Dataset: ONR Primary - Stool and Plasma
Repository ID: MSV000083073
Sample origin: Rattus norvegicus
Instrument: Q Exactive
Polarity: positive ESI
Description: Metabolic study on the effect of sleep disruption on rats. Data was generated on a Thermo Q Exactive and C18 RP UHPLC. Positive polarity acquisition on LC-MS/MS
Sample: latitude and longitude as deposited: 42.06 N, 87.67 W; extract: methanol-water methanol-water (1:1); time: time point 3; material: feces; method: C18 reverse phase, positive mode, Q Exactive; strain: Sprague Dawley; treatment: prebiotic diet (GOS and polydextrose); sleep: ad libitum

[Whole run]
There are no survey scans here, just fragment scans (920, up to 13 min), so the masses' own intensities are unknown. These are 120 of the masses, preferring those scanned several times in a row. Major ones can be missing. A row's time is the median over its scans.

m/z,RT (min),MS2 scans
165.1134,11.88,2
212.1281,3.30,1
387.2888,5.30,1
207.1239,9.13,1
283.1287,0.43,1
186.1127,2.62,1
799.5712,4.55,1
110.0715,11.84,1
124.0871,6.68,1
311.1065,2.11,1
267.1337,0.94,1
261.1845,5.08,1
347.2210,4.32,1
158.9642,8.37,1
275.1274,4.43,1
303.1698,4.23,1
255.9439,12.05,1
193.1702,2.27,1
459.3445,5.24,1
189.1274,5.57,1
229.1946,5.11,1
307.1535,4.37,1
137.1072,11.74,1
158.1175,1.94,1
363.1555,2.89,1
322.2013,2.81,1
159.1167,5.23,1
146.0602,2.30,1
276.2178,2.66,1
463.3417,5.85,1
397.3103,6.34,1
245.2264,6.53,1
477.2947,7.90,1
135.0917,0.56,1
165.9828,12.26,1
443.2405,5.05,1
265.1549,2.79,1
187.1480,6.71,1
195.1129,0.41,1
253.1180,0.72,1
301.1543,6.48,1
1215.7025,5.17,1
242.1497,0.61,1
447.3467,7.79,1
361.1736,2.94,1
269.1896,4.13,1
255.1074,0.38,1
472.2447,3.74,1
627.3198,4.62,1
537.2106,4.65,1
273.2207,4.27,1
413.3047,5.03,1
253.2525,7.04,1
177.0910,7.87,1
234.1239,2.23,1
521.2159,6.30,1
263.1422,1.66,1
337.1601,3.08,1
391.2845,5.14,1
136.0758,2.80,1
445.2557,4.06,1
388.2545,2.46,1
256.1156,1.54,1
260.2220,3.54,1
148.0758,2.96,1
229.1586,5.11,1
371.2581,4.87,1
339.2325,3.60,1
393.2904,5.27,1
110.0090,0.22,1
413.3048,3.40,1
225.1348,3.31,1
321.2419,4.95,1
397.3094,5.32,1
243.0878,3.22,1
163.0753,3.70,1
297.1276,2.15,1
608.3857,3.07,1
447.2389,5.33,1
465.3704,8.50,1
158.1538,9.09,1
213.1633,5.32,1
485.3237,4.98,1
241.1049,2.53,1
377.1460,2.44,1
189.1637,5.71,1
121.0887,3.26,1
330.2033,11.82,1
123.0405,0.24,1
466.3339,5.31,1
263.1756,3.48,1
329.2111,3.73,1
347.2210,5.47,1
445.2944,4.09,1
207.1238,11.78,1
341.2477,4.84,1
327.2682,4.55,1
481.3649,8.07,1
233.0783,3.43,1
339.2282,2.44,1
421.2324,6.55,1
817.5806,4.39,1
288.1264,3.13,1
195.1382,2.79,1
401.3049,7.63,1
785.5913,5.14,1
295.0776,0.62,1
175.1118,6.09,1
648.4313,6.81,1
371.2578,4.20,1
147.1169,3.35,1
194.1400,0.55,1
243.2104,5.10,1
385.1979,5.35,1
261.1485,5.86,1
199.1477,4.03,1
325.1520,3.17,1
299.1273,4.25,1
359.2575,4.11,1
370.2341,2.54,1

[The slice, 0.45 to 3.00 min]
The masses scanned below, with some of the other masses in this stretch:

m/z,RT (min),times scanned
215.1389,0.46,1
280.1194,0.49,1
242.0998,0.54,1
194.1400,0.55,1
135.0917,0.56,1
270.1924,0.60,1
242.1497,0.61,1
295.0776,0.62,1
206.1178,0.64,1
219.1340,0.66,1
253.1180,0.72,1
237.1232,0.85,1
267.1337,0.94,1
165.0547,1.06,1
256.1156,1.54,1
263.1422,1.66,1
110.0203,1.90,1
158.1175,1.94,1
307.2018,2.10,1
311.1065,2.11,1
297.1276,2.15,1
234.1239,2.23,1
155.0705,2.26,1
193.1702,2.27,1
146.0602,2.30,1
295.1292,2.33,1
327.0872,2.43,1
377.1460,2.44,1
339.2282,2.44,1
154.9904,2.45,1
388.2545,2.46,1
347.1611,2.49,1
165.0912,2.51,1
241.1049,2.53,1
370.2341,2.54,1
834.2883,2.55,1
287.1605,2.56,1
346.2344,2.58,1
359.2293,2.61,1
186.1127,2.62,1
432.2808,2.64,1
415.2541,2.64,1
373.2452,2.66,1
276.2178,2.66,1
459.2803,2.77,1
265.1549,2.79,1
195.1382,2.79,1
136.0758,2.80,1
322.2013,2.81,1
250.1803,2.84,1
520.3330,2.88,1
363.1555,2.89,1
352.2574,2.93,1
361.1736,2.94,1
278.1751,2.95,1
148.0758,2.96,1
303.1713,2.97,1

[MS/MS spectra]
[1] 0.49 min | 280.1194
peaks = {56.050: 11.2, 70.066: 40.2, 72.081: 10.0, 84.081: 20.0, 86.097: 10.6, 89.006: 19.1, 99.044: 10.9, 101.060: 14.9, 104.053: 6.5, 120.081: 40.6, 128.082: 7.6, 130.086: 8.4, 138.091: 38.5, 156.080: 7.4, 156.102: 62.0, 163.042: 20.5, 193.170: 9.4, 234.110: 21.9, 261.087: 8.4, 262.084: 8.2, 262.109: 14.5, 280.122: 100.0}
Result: Ion formula probably C11H22NO5S+. Estimated probability 0.64.

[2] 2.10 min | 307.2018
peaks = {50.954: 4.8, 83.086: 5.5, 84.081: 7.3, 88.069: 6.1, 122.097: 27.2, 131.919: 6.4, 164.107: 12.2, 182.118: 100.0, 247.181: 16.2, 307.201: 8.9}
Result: Fragments: 247.181 C15H23N2O+, 182.118 C10H16NO2+, 164.107 C10H14NO+, 122.097 C8H12N+. Ion C17H27N2O3+, likely [M+H]+ of C17H26N2O3; structure open. Estimated probability 0.78.

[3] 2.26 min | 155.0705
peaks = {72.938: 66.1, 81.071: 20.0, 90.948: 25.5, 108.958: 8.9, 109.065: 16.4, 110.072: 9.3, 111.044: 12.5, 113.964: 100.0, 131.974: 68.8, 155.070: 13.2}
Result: Peaks explained: 111.044 C6H7O2+, 109.065 C7H9O+, 81.071 C6H9+. Ion formula C8H11O3+; adduct and structure open. Much of the strong signal is not assigned to this ion.

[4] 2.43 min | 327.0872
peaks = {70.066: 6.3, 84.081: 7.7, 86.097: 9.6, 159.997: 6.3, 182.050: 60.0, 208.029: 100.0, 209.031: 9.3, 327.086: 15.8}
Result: Fragment formulas: 208.029 C7H6N5OS+, 182.050 C6H8N5S+. [M+H]+ of C11H14N6O4S; best candidate, uncertain: CSc1nc(NC(=O)NC(C(=O)O)C(C)O)c2[nH]cnc2n1. Estimated probability 0.56.
Chance of each structure for C11H14N6O4S [M+H]+:
- CSc1nc(NC(=O)NC(C(=O)O)C(C)O)c2[nH]cnc2n1 (0.56)
- other (0.44)

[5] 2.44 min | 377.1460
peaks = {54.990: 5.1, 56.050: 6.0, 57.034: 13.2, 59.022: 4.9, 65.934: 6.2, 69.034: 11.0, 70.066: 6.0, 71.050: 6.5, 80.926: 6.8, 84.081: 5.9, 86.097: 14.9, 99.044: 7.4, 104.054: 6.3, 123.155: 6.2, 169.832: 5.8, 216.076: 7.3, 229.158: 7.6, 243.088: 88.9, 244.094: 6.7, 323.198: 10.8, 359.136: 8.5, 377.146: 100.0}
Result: [M+H]+ of C17H20N4O6, probably Riboflavin, Cc1cc2nc3c(=O)[nH]c(=O)nc-3n(CC(O)C(O)C(O)CO)c2cc1C. Estimated probability 0.85. Class: Pteridines and derivatives.
Chance of each structure for C17H20N4O6 [M+H]+:
- Riboflavin, Cc1cc2nc3c(=O)[nH]c(=O)nc-3n(CC(O)C(O)C(O)CO)c2cc1C (0.85)
- other (0.15)

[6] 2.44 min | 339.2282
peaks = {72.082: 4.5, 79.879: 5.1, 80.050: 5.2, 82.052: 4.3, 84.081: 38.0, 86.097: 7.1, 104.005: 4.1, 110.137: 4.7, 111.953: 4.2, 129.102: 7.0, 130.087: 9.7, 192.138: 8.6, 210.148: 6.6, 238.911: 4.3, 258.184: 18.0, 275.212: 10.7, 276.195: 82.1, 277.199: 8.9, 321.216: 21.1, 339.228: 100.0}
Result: Ion formula probably C18H31N2O4+. Estimated probability 0.64.
Chance of each structure for C18H30N2O4 [M+H]+:
- NC(CCCCn1cccc1CCCCCCCC(=O)O)C(=O)O (in silico) (0.16)
- other (0.84)

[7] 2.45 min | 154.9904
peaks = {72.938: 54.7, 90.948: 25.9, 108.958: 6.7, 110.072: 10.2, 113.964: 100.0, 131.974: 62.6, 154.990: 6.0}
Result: Reads as inorganic or metal-containing ion. Estimated probability 0.80.

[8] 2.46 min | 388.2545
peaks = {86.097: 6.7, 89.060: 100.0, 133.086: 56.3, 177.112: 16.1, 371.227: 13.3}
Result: [M+NH4]+ of C16H34O9, probably Octaethylene glycol, OCCOCCOCCOCCOCCOCCOCCOCCO. Estimated probability 0.89. Class: Organooxygen compounds.
Chance of each structure for C16H34O9 [M+NH4]+:
- Octaethylene glycol, OCCOCCOCCOCCOCCOCCOCCOCCO (0.89)
- other (0.11)

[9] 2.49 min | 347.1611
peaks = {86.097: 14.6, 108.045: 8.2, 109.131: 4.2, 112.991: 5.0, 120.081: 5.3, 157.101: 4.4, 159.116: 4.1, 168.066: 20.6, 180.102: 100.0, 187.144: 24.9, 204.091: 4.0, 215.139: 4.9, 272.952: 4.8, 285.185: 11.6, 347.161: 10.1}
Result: Ranked ion formulas (unconfirmed): C18H23N2O5+, score 0.08. Small ions: 168.066 C8H10NO3+, 120.081 C8H10N+, 108.045 C6H6NO+, 86.097 C5H12N+.

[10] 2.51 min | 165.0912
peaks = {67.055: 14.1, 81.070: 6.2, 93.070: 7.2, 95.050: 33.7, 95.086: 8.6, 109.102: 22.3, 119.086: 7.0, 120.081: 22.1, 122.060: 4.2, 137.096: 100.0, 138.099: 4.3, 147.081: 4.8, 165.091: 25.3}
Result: Ranked ion formulas (unconfirmed): C10H13O2+, score 0.91. Assuming C10H13O2+: assigned product ions: 137.096 C9H13O+, 109.102 C8H13+, 95.050 C6H7O+, 67.055 C5H7+. Losses from the precursor: CO to 137.096.

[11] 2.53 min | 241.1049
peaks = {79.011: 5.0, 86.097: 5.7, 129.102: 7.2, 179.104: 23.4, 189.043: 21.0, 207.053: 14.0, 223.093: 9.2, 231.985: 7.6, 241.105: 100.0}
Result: Small ions: 129.102 C6H13N2O+, 86.097 C5H12N+. Commonly read as 86.097 (leucine or isoleucine immonium), though other structures fit.

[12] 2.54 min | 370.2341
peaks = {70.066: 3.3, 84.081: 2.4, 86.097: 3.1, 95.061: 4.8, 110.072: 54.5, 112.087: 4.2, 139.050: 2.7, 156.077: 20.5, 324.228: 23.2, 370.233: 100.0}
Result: Ion formula probably C18H32N3O5+. Estimated probability 0.84. Class: Carboxylic acids and derivatives.

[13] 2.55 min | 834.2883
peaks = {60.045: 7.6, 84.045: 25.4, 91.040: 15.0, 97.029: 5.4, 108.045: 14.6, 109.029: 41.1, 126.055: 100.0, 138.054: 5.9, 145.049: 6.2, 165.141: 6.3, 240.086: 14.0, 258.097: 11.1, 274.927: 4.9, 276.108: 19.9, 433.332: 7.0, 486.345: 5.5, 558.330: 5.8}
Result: Small ions: 126.055 C6H8NO2+, 109.029 C6H5O2+, 108.045 C6H6NO+, 91.040 C3H7O3+, 84.045 C4H6NO+. Commonly read as 84.045 (glutamate or glutamine fragment), though other structures fit.

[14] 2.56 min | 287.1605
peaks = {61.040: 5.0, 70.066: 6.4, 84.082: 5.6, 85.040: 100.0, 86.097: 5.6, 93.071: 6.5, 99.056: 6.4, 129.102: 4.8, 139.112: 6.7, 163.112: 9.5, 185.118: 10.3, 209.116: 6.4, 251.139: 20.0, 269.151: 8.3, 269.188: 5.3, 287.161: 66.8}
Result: Ion formula probably C13H23N2O5+. Estimated probability 0.72.

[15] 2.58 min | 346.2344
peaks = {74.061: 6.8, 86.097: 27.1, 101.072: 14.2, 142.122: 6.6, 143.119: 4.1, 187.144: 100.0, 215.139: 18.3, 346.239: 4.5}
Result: Tentatively Thr-Ile-Leu, CCC(C)C(NC(=O)C(N)C(C)O)C(=O)NC(CC(C)C)C(=O)O or a related isomer (C16H31N3O5, [M+H]+). Estimated probability 0.51. Class: Polypeptides.
Chance of each structure for C16H31N3O5 [M+H]+:
- Thr-Ile-Leu, CCC(C)C(NC(=O)C(N)C(C)O)C(=O)NC(CC(C)C)C(=O)O (0.09)
- Thr-Ile-Ile, CCC(C)C(NC(=O)C(NC(=O)C(N)C(C)O)C(C)CC)C(=O)O (0.05)
- Thr-Leu-Leu, CC(C)CC(NC(=O)C(CC(C)C)NC(=O)C(N)C(C)O)C(=O)O (0.05)
- Thr-Leu-Ile, CCC(C)C(NC(=O)C(CC(C)C)NC(=O)C(N)C(C)O)C(=O)O (0.04)
- other (0.77)

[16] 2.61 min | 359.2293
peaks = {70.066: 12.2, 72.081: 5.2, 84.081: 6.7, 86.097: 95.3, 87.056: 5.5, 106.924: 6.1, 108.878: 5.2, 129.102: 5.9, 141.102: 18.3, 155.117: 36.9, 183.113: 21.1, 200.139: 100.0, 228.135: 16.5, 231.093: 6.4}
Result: Fragments: 200.139 C9H18N3O2+, 86.097 C5H12N+. Tentatively Asn-Leu-Ile, CCC(C)C(NC(=O)C(CC(C)C)NC(=O)C(N)CC(N)=O)C(=O)O or a related isomer (C16H30N4O5, [M+H]+). Estimated probability 0.52. Class: Polypeptides.

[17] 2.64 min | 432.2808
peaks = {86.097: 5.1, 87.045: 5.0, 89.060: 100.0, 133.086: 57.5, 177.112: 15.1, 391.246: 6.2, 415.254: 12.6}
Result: Peaks explained: 133.086 C6H13O3+, 89.060 C4H9O2+. [M+NH4]+ of C18H38O10, probably Nonaethylene glycol, OCCOCCOCCOCCOCCOCCOCCOCCOCCO. Estimated probability 0.87. Class: Organooxygen compounds.
Chance of each structure for C18H38O10 [M+NH4]+:
- Nonaethylene glycol, OCCOCCOCCOCCOCCOCCOCCOCCOCCO (0.87)
- other (0.13)

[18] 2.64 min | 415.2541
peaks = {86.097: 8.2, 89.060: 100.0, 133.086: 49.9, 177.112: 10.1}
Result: Appears at about the same time as scan 17, and the two masses fit one molecule, C18H38O10, as [M+NH4]+ there and [M+H]+ here. Assigned product ions: 177.112 C8H17O4+, 133.086 C6H13O3+, 89.060 C4H9O2+. [M+H]+ of C18H38O10: Nonaethylene glycol, OCCOCCOCCOCCOCCOCCOCCOCCOCCO. Estimated probability 0.92. Class: Organooxygen compounds.
Chance of each structure for C18H38O10 [M+H]+:
- Nonaethylene glycol, OCCOCCOCCOCCOCCOCCOCCOCCOCCO (0.92)
- other (0.08)

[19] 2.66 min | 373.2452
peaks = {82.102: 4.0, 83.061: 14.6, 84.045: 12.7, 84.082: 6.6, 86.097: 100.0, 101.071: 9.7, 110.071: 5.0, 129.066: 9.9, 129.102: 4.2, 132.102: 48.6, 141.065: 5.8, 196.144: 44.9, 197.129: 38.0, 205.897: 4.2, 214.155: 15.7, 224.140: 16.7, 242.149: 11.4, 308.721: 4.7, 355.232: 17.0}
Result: Ion C17H33N4O5+, likely [M+H]+ of C17H32N4O5; structure open. Estimated probability 0.98.
Chance of each structure for C17H32N4O5 [M+H]+:
- Gln-Ile-Leu, CCC(C)C(NC(=O)C(N)CCC(N)=O)C(=O)NC(CC(C)C)C(=O)O (0.13)
- Gln-Leu-Leu, CC(C)CC(NC(=O)C(CC(C)C)NC(=O)C(N)CCC(N)=O)C(=O)O (0.12)
- Gln-Leu-Ile, CCC(C)C(NC(=O)C(CC(C)C)NC(=O)C(N)CCC(N)=O)C(=O)O (0.08)
- Gln-Ile-Ile, CCC(C)C(NC(=O)C(NC(=O)C(N)CCC(N)=O)C(C)CC)C(=O)O (0.06)
- other (0.61)

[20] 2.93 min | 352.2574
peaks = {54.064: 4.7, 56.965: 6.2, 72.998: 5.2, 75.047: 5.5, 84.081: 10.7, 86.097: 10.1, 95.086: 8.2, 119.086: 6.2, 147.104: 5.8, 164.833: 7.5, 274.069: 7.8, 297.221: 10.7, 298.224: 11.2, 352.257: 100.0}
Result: Ion C17H35N3NaO3+, likely [M+Na]+ of C17H35N3O3; structure open. This ion alone may not settle the call. Estimated probability 0.82.

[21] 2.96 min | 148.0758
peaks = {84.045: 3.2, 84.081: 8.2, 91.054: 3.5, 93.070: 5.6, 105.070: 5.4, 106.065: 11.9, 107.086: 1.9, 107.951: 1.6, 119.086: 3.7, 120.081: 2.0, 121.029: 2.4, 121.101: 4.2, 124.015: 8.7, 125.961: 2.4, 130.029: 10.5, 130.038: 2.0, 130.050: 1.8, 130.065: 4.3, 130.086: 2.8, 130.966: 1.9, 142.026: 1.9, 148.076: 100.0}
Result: Assigned ions: 130.065 C9H8N+, 106.065 C7H8N+, 105.070 C8H9+, 93.070 C7H9+. Ion formula C9H10NO+; adduct and structure open.

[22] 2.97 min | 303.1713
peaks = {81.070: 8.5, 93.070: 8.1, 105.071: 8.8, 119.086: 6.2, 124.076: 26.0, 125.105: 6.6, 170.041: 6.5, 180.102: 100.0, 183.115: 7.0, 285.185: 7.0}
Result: Ranked ion formulas (unconfirmed): C17H23N2O3+, score 0.24. Small ions: 124.076 C7H10NO+, 119.086 C9H11+, 93.070 C7H9+, 81.070 C6H9+.

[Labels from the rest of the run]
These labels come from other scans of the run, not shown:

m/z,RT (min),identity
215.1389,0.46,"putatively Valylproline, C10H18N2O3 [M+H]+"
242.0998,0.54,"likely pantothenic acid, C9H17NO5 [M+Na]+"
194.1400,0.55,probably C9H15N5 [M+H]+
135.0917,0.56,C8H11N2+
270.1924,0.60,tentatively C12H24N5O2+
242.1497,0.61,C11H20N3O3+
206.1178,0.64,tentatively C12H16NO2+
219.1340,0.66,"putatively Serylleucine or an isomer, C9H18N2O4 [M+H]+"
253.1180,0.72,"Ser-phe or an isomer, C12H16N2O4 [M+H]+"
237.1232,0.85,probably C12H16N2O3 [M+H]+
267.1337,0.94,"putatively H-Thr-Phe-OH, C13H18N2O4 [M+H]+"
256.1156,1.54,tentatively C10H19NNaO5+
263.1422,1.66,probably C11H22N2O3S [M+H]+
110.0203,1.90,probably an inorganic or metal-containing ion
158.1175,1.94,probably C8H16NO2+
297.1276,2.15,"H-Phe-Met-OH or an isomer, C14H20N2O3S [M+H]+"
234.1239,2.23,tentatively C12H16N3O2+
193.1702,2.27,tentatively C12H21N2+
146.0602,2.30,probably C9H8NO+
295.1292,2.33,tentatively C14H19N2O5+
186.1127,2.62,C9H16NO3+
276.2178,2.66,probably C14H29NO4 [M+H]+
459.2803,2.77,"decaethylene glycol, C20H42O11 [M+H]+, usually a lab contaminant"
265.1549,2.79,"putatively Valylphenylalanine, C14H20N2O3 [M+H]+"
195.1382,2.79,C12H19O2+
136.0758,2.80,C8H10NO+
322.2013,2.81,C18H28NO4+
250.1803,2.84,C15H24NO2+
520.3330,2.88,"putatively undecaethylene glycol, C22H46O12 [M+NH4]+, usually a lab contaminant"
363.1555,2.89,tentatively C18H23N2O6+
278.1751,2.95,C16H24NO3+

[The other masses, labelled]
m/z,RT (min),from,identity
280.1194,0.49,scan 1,tentatively C11H22NO5S+
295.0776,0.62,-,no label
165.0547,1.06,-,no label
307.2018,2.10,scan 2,probably C17H26N2O3 [M+H]+
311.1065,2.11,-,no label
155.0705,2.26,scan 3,probably C8H11O3+ (the spectrum may be mixed)
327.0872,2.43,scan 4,"tentatively CSc1nc(NC(=O)NC(C(=O)O)C(C)O)c2[nH]cnc2n1, C11H14N6O4S [M+H]+"
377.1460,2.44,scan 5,"likely Riboflavin, C17H20N4O6 [M+H]+"
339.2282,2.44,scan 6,tentatively C18H31N2O4+
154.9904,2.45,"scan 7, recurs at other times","probably an inorganic or metal-containing ion (perhaps background, or a peak's tail)"
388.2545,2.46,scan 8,"likely Octaethylene glycol, C16H34O9 [M+NH4]+, usually a lab contaminant"
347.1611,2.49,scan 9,no label
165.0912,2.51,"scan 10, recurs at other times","no label (perhaps background, or a peak's tail)"
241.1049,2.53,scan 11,no label
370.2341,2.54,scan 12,tentatively C18H32N3O5+
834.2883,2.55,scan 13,no label
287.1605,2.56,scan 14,tentatively C13H23N2O5+
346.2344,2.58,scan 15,"tentatively Thr-Ile-Leu or an isomer, C16H31N3O5 [M+H]+"
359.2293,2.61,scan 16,"tentatively Asn-Leu-Ile or an isomer, C16H30N4O5 [M+H]+"
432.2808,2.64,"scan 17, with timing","probably [M+NH4]+ of the molecule that gives 415.2541 (Nonaethylene glycol), usually a lab contaminant"
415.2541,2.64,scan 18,"Nonaethylene glycol, C18H38O10 [M+H]+, usually a lab contaminant"
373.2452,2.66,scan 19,probably C17H32N4O5 [M+H]+
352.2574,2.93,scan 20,probably C17H35N3O3 [M+Na]+
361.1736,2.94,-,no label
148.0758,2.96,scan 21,probably C9H10NO+
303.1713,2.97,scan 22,no label

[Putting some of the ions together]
- At 2.64 min, 2 masses probably come from one molecule, Nonaethylene glycol (C18H38O10), usually a lab contaminant: 415.2541 [M+H]+ and 432.2808 [M+NH4]+.